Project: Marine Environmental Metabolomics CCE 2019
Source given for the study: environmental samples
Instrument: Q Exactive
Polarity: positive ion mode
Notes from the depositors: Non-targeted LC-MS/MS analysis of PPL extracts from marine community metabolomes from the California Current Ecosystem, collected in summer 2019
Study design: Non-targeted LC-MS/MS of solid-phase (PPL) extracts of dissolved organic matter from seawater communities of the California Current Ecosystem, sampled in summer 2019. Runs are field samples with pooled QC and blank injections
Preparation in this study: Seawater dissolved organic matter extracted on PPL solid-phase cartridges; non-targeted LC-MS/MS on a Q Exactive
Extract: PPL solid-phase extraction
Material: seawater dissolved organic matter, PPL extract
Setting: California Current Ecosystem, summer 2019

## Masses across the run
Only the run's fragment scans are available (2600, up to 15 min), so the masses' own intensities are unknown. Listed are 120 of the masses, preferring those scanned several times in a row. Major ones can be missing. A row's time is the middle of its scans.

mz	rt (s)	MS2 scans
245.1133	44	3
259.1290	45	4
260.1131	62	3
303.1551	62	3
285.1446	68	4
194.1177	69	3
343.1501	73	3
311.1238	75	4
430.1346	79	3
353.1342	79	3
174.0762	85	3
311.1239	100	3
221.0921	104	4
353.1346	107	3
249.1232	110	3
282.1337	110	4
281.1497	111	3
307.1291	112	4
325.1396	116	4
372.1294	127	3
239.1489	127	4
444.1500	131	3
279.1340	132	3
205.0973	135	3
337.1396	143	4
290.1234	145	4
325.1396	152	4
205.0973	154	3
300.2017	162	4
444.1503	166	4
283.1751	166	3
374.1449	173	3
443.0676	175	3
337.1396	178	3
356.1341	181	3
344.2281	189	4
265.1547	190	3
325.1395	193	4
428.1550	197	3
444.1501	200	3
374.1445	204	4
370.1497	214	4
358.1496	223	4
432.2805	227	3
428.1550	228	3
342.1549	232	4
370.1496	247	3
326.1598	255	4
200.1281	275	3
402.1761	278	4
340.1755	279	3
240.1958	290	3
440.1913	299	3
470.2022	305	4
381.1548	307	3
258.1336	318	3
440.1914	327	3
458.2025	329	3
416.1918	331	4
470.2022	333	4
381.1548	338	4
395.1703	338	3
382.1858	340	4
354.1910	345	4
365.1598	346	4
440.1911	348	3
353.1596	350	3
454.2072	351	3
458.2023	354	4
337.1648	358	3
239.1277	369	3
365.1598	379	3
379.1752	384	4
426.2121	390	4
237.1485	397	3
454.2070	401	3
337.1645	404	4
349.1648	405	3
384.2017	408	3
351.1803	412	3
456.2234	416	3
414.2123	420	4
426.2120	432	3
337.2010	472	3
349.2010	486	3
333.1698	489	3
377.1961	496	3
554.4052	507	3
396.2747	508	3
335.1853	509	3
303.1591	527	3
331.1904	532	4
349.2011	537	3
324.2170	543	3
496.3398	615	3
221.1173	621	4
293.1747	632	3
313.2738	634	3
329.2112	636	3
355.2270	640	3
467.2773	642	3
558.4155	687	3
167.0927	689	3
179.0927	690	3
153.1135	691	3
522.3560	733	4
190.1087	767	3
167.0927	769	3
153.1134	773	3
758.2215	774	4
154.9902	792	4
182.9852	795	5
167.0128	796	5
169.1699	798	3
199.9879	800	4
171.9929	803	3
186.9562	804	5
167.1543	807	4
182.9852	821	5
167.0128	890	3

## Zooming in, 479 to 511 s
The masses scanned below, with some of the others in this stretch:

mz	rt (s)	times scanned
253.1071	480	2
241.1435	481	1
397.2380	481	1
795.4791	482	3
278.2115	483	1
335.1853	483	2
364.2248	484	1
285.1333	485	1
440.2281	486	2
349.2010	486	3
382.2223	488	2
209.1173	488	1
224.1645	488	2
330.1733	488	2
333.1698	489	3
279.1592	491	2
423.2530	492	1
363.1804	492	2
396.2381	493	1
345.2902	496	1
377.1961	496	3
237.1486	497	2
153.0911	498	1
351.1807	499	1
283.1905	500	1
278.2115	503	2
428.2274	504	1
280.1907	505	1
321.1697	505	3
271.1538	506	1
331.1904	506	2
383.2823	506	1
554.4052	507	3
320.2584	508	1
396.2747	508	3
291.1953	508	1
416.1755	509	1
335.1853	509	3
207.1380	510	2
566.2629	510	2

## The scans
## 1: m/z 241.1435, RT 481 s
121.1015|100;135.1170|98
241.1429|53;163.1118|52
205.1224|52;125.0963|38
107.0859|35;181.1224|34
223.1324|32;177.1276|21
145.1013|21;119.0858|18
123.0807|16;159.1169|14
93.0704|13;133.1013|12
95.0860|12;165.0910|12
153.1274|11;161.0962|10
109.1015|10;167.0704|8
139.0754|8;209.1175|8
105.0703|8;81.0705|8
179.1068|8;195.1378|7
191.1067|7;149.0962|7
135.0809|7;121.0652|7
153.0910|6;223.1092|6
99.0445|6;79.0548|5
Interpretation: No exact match. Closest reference: 12-hydroxyjasmonic acid, O=C(O)CC1CCC(=O)C1CC=CCCO ([M+H]+ 227.1278), shifted by +14.0157 (+CH2). So [M+H]+ of C13H20O4. Treat the relationship as a lead only.
Annotated peaks: 79.0548 C6H7+; 81.0705 C6H9+; 93.0704 C7H9+; 95.0860 C7H11+; 105.0703 C8H9+; 107.0859 C8H11+; 119.0858 C9H11+; 121.0652 C8H9O+; 123.0807 C8H11O+; 135.0809 C9H11O+; 135.1170 C10H15+; 139.0754 C8H11O2+; 149.0962 C10H13O+; 159.1169 C12H15+; 161.0962 C11H13O+; 163.1118 C11H15O+; 165.0910 C10H13O2+; 167.0704 C9H11O3+; 177.1276 C12H17O+; 179.1068 C11H15O2+; 181.1224 C11H17O2+; 191.1067 C12H15O2+; 205.1224 C13H17O2+; 209.1175 C12H17O3+; 241.1429 C13H21O4+ precursor

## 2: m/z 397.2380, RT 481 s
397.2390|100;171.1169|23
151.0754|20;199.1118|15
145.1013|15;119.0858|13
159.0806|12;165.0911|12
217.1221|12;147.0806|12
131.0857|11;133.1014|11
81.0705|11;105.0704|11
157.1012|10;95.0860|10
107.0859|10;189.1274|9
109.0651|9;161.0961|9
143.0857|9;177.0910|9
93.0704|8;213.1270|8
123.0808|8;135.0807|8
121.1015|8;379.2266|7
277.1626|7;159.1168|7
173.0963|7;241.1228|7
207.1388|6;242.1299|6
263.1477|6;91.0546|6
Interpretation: Ion formula C25H33O4+; adduct and structure open. Confidence 1.00. Class: Prenol lipids.
Annotated peaks: 81.0705 C6H9+; 91.0546 C7H7+; 93.0704 C7H9+; 95.0860 C7H11+; 105.0704 C8H9+; 107.0859 C8H11+; 109.0651 C7H9O+; 119.0858 C9H11+; 123.0808 C8H11O+; 131.0857 C10H11+; 135.0807 C9H11O+; 143.0857 C11H11+; 147.0806 C10H11O+; 151.0754 C9H11O2+; 157.1012 C12H13+; 159.0806 C11H11O+; 159.1168 C12H15+; 161.0961 C11H13O+; 165.0911 C10H13O2+; 171.1169 C13H15+; 173.0963 C12H13O+; 177.0910 C11H13O2+; 189.1274 C13H17O+; 199.1118 C14H15O+; 207.1388 C13H19O2+; 213.1270 C15H17O+; 217.1221 C14H17O2+; 241.1228 C16H17O2+; 242.1299 C16H18O2+•; 379.2266 C25H31O3+; 397.2390 C25H33O4+ precursor

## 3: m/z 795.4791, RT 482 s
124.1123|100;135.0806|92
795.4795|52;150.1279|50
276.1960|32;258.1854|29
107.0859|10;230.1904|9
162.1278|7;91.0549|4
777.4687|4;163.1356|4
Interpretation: By mass alone: 162.1278 C11H16N+, 150.1279 C10H16N+, 135.0806 C9H11O+, 124.1123 C8H14N+, 107.0859 C8H11+. No confident formula. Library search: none.

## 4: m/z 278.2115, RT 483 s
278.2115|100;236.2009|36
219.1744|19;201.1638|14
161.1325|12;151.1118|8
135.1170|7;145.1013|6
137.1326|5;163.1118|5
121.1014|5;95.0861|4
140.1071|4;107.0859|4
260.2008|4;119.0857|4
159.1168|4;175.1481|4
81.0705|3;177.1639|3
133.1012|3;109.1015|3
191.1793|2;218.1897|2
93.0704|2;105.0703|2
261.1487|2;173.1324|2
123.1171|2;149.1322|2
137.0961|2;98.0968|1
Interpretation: Ion C17H28NO2+, likely [M+H]+ of C17H27NO2; structure open. Confidence 0.90.
Annotated peaks: 81.0705 C6H9+; 93.0704 C7H9+; 95.0861 C7H11+; 98.0968 C6H12N+; 105.0703 C8H9+; 107.0859 C8H11+; 109.1015 C8H13+; 119.0857 C9H11+; 123.1171 C9H15+; 135.1170 C10H15+; 137.0961 C9H13O+; 137.1326 C10H17+; 140.1071 C8H14NO+; 149.1322 C11H17+; 151.1118 C10H15O+; 159.1168 C12H15+; 161.1325 C12H17+; 163.1118 C11H15O+; 173.1324 C13H17+; 175.1481 C13H19+; 177.1639 C13H21+; 191.1793 C14H23+; 201.1638 C15H21+; 219.1744 C15H23O+; 236.2009 C15H26NO+; 260.2008 C17H26NO+; 278.2115 C17H28NO2+ precursor

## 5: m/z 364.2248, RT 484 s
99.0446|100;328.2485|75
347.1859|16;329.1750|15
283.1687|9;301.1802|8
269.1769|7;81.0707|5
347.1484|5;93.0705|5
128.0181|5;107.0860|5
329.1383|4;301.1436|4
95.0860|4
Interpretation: Mass differences fit HCl to 328.2485. By mass alone: 99.0446 C5H7O2+. No confident formula. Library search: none.

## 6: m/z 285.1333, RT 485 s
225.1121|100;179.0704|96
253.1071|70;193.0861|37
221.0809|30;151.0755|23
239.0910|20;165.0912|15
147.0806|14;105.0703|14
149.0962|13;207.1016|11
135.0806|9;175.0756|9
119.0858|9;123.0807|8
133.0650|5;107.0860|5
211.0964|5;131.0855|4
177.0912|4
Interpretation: Ion C14H21O6+, likely [M+H]+ of C14H20O6; structure open. Confidence 0.99.
Annotated peaks: 105.0703 C8H9+; 107.0860 C8H11+; 119.0858 C9H11+; 123.0807 C8H11O+; 131.0855 C10H11+; 133.0650 C9H9O+; 135.0806 C9H11O+; 147.0806 C10H11O+; 149.0962 C10H13O+; 151.0755 C9H11O2+; 165.0912 C10H13O2+; 175.0756 C11H11O2+; 177.0912 C11H13O2+; 179.0704 C10H11O3+; 193.0861 C11H13O3+; 207.1016 C12H15O3+; 211.0964 C11H15O4+; 221.0809 C12H13O4+; 225.1121 C12H17O4+; 239.0910 C12H15O5+; 253.1071 C13H17O5+

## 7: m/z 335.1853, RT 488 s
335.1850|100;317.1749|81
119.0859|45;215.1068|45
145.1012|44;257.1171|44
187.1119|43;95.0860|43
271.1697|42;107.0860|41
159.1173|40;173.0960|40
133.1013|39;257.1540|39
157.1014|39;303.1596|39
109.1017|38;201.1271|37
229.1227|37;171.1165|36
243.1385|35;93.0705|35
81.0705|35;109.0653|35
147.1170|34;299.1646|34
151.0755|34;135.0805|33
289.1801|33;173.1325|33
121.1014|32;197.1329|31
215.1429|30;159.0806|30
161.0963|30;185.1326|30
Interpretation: Ion formula C19H27O5+; adduct and structure open. Confidence 1.00.
Annotated peaks: 81.0705 C6H9+; 93.0705 C7H9+; 95.0860 C7H11+; 107.0860 C8H11+; 109.0653 C7H9O+; 109.1017 C8H13+; 119.0859 C9H11+; 135.0805 C9H11O+; 147.1170 C11H15+; 151.0755 C9H11O2+; 157.1014 C12H13+; 159.0806 C11H11O+; 159.1173 C12H15+; 161.0963 C11H13O+; 171.1165 C13H15+; 173.0960 C12H13O+; 173.1325 C13H17+; 185.1326 C14H17+; 187.1119 C13H15O+; 197.1329 C15H17+; 201.1271 C14H17O+; 215.1068 C14H15O2+; 215.1429 C15H19O+; 229.1227 C15H17O2+; 243.1385 C16H19O2+; 257.1171 C16H17O3+; 257.1540 C17H21O2+; 271.1697 C18H23O2+; 289.1801 C18H25O3+; 299.1646 C19H23O3+; 303.1596 C18H23O4+; 317.1749 C19H25O4+; 335.1850 C19H27O5+ precursor

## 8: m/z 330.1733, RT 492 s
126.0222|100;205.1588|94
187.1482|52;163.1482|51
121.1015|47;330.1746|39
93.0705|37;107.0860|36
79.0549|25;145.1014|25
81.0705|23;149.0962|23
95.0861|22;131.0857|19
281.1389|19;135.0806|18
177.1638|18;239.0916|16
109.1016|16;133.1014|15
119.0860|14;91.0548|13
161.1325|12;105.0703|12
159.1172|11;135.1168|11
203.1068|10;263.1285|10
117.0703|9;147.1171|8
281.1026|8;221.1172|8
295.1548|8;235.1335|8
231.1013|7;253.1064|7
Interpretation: Tentatively the lipid FA 14:3 amide of taurine (C16H27NO4S, [M+H]+). Confidence 0.70.
Annotated peaks: 79.0549 C6H7+; 81.0705 C6H9+; 91.0548 C7H7+; 93.0705 C7H9+; 95.0861 C7H11+; 105.0703 C8H9+; 107.0860 C8H11+; 109.1016 C8H13+; 117.0703 C9H9+; 119.0860 C9H11+; 126.0222 C2H8NO3S+; 131.0857 C10H11+; 135.0806 C9H11O+; 135.1168 C10H15+; 147.1171 C11H15+; 149.0962 C10H13O+; 159.1172 C12H15+; 161.1325 C12H17+; 163.1482 C12H19+; 177.1638 C13H21+; 187.1482 C14H19+; 203.1068 C13H15O2+; 205.1588 C14H21O+; 221.1172 C13H17O3+; 235.1335 C14H19O3+; 330.1746 C16H28NO4S+ precursor

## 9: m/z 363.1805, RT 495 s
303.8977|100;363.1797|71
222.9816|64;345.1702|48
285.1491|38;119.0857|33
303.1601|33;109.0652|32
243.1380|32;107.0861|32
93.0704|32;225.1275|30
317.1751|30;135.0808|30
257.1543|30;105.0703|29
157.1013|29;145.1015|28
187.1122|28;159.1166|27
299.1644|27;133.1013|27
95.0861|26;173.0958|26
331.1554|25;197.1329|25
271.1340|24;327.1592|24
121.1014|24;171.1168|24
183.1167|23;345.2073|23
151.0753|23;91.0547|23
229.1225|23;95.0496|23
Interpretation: Ion C20H27O6+, likely [M+H]+ of C20H26O6; structure open. Confidence 0.71.
Annotated peaks: 91.0547 C7H7+; 93.0704 C7H9+; 95.0496 C6H7O+; 95.0861 C7H11+; 105.0703 C8H9+; 107.0861 C8H11+; 109.0652 C7H9O+; 119.0857 C9H11+; 135.0808 C9H11O+; 151.0753 C9H11O2+; 157.1013 C12H13+; 159.1166 C12H15+; 171.1168 C13H15+; 173.0958 C12H13O+; 183.1167 C14H15+; 187.1122 C13H15O+; 197.1329 C15H17+; 225.1275 C16H17O+; 229.1225 C15H17O2+; 243.1380 C16H19O2+; 257.1543 C17H21O2+; 271.1340 C17H19O3+; 285.1491 C18H21O3+; 299.1644 C19H23O3+; 303.1601 C18H23O4+; 317.1751 C19H25O4+; 327.1592 C20H23O4+; 331.1554 C19H23O5+; 345.1702 C20H25O5+; 363.1797 C20H27O6+ precursor

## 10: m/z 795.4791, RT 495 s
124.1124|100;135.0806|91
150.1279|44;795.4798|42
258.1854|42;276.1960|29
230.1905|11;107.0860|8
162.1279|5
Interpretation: By mass alone: 162.1279 C11H16N+, 150.1279 C10H16N+, 135.0806 C9H11O+, 124.1124 C8H14N+, 107.0860 C8H11+. No confident formula. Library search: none.

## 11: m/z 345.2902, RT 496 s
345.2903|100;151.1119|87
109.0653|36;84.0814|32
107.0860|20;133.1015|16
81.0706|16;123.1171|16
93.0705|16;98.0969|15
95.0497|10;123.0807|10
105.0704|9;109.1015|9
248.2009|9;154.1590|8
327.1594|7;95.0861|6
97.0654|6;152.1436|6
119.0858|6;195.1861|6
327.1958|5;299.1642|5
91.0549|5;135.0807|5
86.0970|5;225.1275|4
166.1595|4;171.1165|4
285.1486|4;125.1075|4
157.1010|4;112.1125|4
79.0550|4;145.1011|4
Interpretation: Ranked ion formulas (unconfirmed): C22H37N2O+, score 0.72. The first would be C22H36N2O as [M+H]+. Assuming C22H37N2O+: fragment formulas: 248.2009 C16H26NO+, 195.1861 C12H23N2+, 171.1165 C13H15+, 166.1595 C11H20N+, 157.1010 C12H13+, 154.1590 C10H20N+, 152.1436 C10H18N+, 151.1119 C10H15O+, 135.0807 C9H11O+, 125.1075 C7H13N2+, 123.1171 C9H15+, 123.0807 C8H11O+, 119.0858 C9H11+, 112.1125 C7H14N+, 109.1015 C8H13+, 109.0653 C7H9O+, 107.0860 C8H11+, 105.0704 C8H9+, 98.0969 C6H12N+, 97.0654 C6H9O+, 95.0861 C7H11+, 95.0497 C6H7O+, 93.0705 C7H9+, 91.0549 C7H7+, 86.0970 C5H12N+, 84.0814 C5H10N+, 81.0706 C6H9+, 79.0550 C6H7+. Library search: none.

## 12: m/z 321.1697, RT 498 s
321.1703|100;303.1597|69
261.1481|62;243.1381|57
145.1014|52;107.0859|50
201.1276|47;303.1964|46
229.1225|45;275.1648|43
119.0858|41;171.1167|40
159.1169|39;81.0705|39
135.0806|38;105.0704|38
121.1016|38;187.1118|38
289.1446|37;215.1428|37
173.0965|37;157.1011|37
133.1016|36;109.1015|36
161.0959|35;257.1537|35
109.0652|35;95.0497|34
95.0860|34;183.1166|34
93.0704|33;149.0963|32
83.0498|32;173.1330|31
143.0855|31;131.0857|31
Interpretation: Ion C18H25O5+, likely [M+H]+ of C18H24O5; structure open. Confidence 0.86.
Annotated peaks: 81.0705 C6H9+; 83.0498 C5H7O+; 93.0704 C7H9+; 95.0497 C6H7O+; 95.0860 C7H11+; 105.0704 C8H9+; 107.0859 C8H11+; 109.0652 C7H9O+; 109.1015 C8H13+; 119.0858 C9H11+; 131.0857 C10H11+; 135.0806 C9H11O+; 143.0855 C11H11+; 149.0963 C10H13O+; 157.1011 C12H13+; 159.1169 C12H15+; 161.0959 C11H13O+; 171.1167 C13H15+; 173.0965 C12H13O+; 173.1330 C13H17+; 183.1166 C14H15+; 187.1118 C13H15O+; 201.1276 C14H17O+; 215.1428 C15H19O+; 229.1225 C15H17O2+; 243.1381 C16H19O2+; 257.1537 C17H21O2+; 275.1648 C17H23O3+; 289.1446 C17H21O4+; 303.1597 C18H23O4+; 321.1703 C18H25O5+ precursor

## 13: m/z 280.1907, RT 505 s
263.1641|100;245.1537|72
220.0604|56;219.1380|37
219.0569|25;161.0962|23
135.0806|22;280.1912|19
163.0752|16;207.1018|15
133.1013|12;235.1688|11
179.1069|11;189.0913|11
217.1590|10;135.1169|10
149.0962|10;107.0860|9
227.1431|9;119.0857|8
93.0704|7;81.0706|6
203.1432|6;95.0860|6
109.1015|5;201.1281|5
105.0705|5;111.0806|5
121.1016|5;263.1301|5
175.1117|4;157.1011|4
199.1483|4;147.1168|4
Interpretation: Ion C16H26NO3+, likely [M+NH4]+ of C16H22O3; structure open. Confidence 0.98.
Annotated peaks: 81.0706 C6H9+; 93.0704 C7H9+; 95.0860 C7H11+; 105.0705 C8H9+; 107.0860 C8H11+; 109.1015 C8H13+; 111.0806 C7H11O+; 119.0857 C9H11+; 135.0806 C9H11O+; 135.1169 C10H15+; 147.1168 C11H15+; 149.0962 C10H13O+; 161.0962 C11H13O+; 163.0752 C10H11O2+; 175.1117 C12H15O+; 179.1069 C11H15O2+; 199.1483 C15H19+; 201.1281 C14H17O+; 203.1432 C14H19O+; 207.1018 C12H15O3+; 217.1590 C15H21O+; 219.1380 C14H19O2+; 227.1431 C16H19O+; 235.1688 C15H23O2+; 245.1537 C16H21O2+; 263.1641 C16H23O3+; 280.1912 C16H26NO3+ precursor

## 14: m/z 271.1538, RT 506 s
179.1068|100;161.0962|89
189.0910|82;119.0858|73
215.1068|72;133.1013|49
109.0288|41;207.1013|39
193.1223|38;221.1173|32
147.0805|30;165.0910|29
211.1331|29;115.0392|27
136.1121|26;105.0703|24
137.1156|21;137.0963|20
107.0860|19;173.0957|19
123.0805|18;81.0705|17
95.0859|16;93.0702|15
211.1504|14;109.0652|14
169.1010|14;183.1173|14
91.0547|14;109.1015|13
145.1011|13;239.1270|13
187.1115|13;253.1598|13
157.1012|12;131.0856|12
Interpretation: Ion C14H23O5+, likely [M+H]+ of C14H22O5; structure open. Confidence 0.88.
Annotated peaks: 81.0705 C6H9+; 91.0547 C7H7+; 93.0702 C7H9+; 95.0859 C7H11+; 105.0703 C8H9+; 107.0860 C8H11+; 109.0288 C6H5O2+; 109.0652 C7H9O+; 109.1015 C8H13+; 115.0392 C5H7O3+; 119.0858 C9H11+; 123.0805 C8H11O+; 131.0856 C10H11+; 137.0963 C9H13O+; 147.0805 C10H11O+; 157.1012 C12H13+; 161.0962 C11H13O+; 165.0910 C10H13O2+; 169.1010 C13H13+; 173.0957 C12H13O+; 179.1068 C11H15O2+; 187.1115 C13H15O+; 189.0910 C12H13O2+; 193.1223 C12H17O2+; 207.1013 C12H15O3+; 211.1331 C12H19O3+; 221.1173 C13H17O3+

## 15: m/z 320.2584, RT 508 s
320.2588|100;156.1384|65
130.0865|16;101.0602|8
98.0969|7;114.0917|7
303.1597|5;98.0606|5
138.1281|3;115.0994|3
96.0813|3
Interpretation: Ion C20H34NO2+, likely [M+H]+ of C20H33NO2; structure open. Confidence 0.83. Class: Benzene and substituted derivatives.
Annotated peaks: 96.0813 C6H10N+; 98.0606 C5H8NO+; 98.0969 C6H12N+; 101.0602 C5H9O2+; 114.0917 C6H12NO+; 130.0865 C6H12NO2+; 138.1281 C9H16N+; 156.1384 C9H18NO+; 320.2588 C20H34NO2+ precursor

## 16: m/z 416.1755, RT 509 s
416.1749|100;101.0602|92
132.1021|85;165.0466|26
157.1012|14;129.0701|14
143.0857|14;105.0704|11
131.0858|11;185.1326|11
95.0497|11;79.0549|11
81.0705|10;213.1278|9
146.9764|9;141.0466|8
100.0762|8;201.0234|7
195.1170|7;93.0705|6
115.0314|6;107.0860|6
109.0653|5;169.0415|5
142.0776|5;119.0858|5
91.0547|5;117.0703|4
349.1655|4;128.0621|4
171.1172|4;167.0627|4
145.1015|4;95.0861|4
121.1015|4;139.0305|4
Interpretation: By mass alone: 157.1012 C12H13+, 143.0857 C11H11+, 132.1021 C6H14NO2+, 131.0858 C10H11+, 129.0701 C10H9+, 119.0858 C9H11+, 109.0653 C7H9O+, 107.0860 C8H11+, 105.0704 C8H9+, 101.0602 C5H9O2+, 100.0762 C5H10NO+, 95.0497 C6H7O+, 93.0705 C7H9+, 91.0547 C7H7+, 81.0705 C6H9+, 79.0549 C6H7+. Ranked ion formulas (unconfirmed): C21H32Cl2NO3+, score 0.09. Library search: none.

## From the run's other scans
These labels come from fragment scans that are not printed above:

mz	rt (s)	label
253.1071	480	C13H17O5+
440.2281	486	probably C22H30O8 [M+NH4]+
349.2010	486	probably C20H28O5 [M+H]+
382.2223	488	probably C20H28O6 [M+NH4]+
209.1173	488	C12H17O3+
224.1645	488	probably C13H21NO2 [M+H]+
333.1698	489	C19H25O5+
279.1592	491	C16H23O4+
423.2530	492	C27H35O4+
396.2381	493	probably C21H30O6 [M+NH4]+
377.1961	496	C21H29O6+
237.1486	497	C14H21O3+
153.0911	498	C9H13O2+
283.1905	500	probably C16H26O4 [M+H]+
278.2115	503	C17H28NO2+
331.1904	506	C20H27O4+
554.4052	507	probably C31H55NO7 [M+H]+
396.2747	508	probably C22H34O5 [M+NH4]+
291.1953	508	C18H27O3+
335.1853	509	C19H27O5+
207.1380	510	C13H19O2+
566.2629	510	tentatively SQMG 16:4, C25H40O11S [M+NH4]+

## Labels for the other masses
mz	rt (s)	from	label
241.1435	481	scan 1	probably C13H20O4 [M+H]+
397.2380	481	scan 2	C25H33O4+
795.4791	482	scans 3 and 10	unknown
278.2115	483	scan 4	probably C17H27NO2 [M+H]+
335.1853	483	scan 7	C19H27O5+
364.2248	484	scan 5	unknown
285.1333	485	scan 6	probably C14H20O6 [M+H]+
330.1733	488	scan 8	tentatively FA 14:3 amide of taurine, C16H27NO4S [M+H]+
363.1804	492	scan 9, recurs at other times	probably C20H26O6 [M+H]+ (perhaps background, or a peak's tail)
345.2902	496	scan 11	unknown
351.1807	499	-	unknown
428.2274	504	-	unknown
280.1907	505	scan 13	probably C16H22O3 [M+NH4]+
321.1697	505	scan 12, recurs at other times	probably C18H24O5 [M+H]+ (perhaps background, or a peak's tail)
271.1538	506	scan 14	probably C14H22O5 [M+H]+
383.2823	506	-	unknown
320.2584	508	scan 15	probably C20H33NO2 [M+H]+
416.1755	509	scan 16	unknown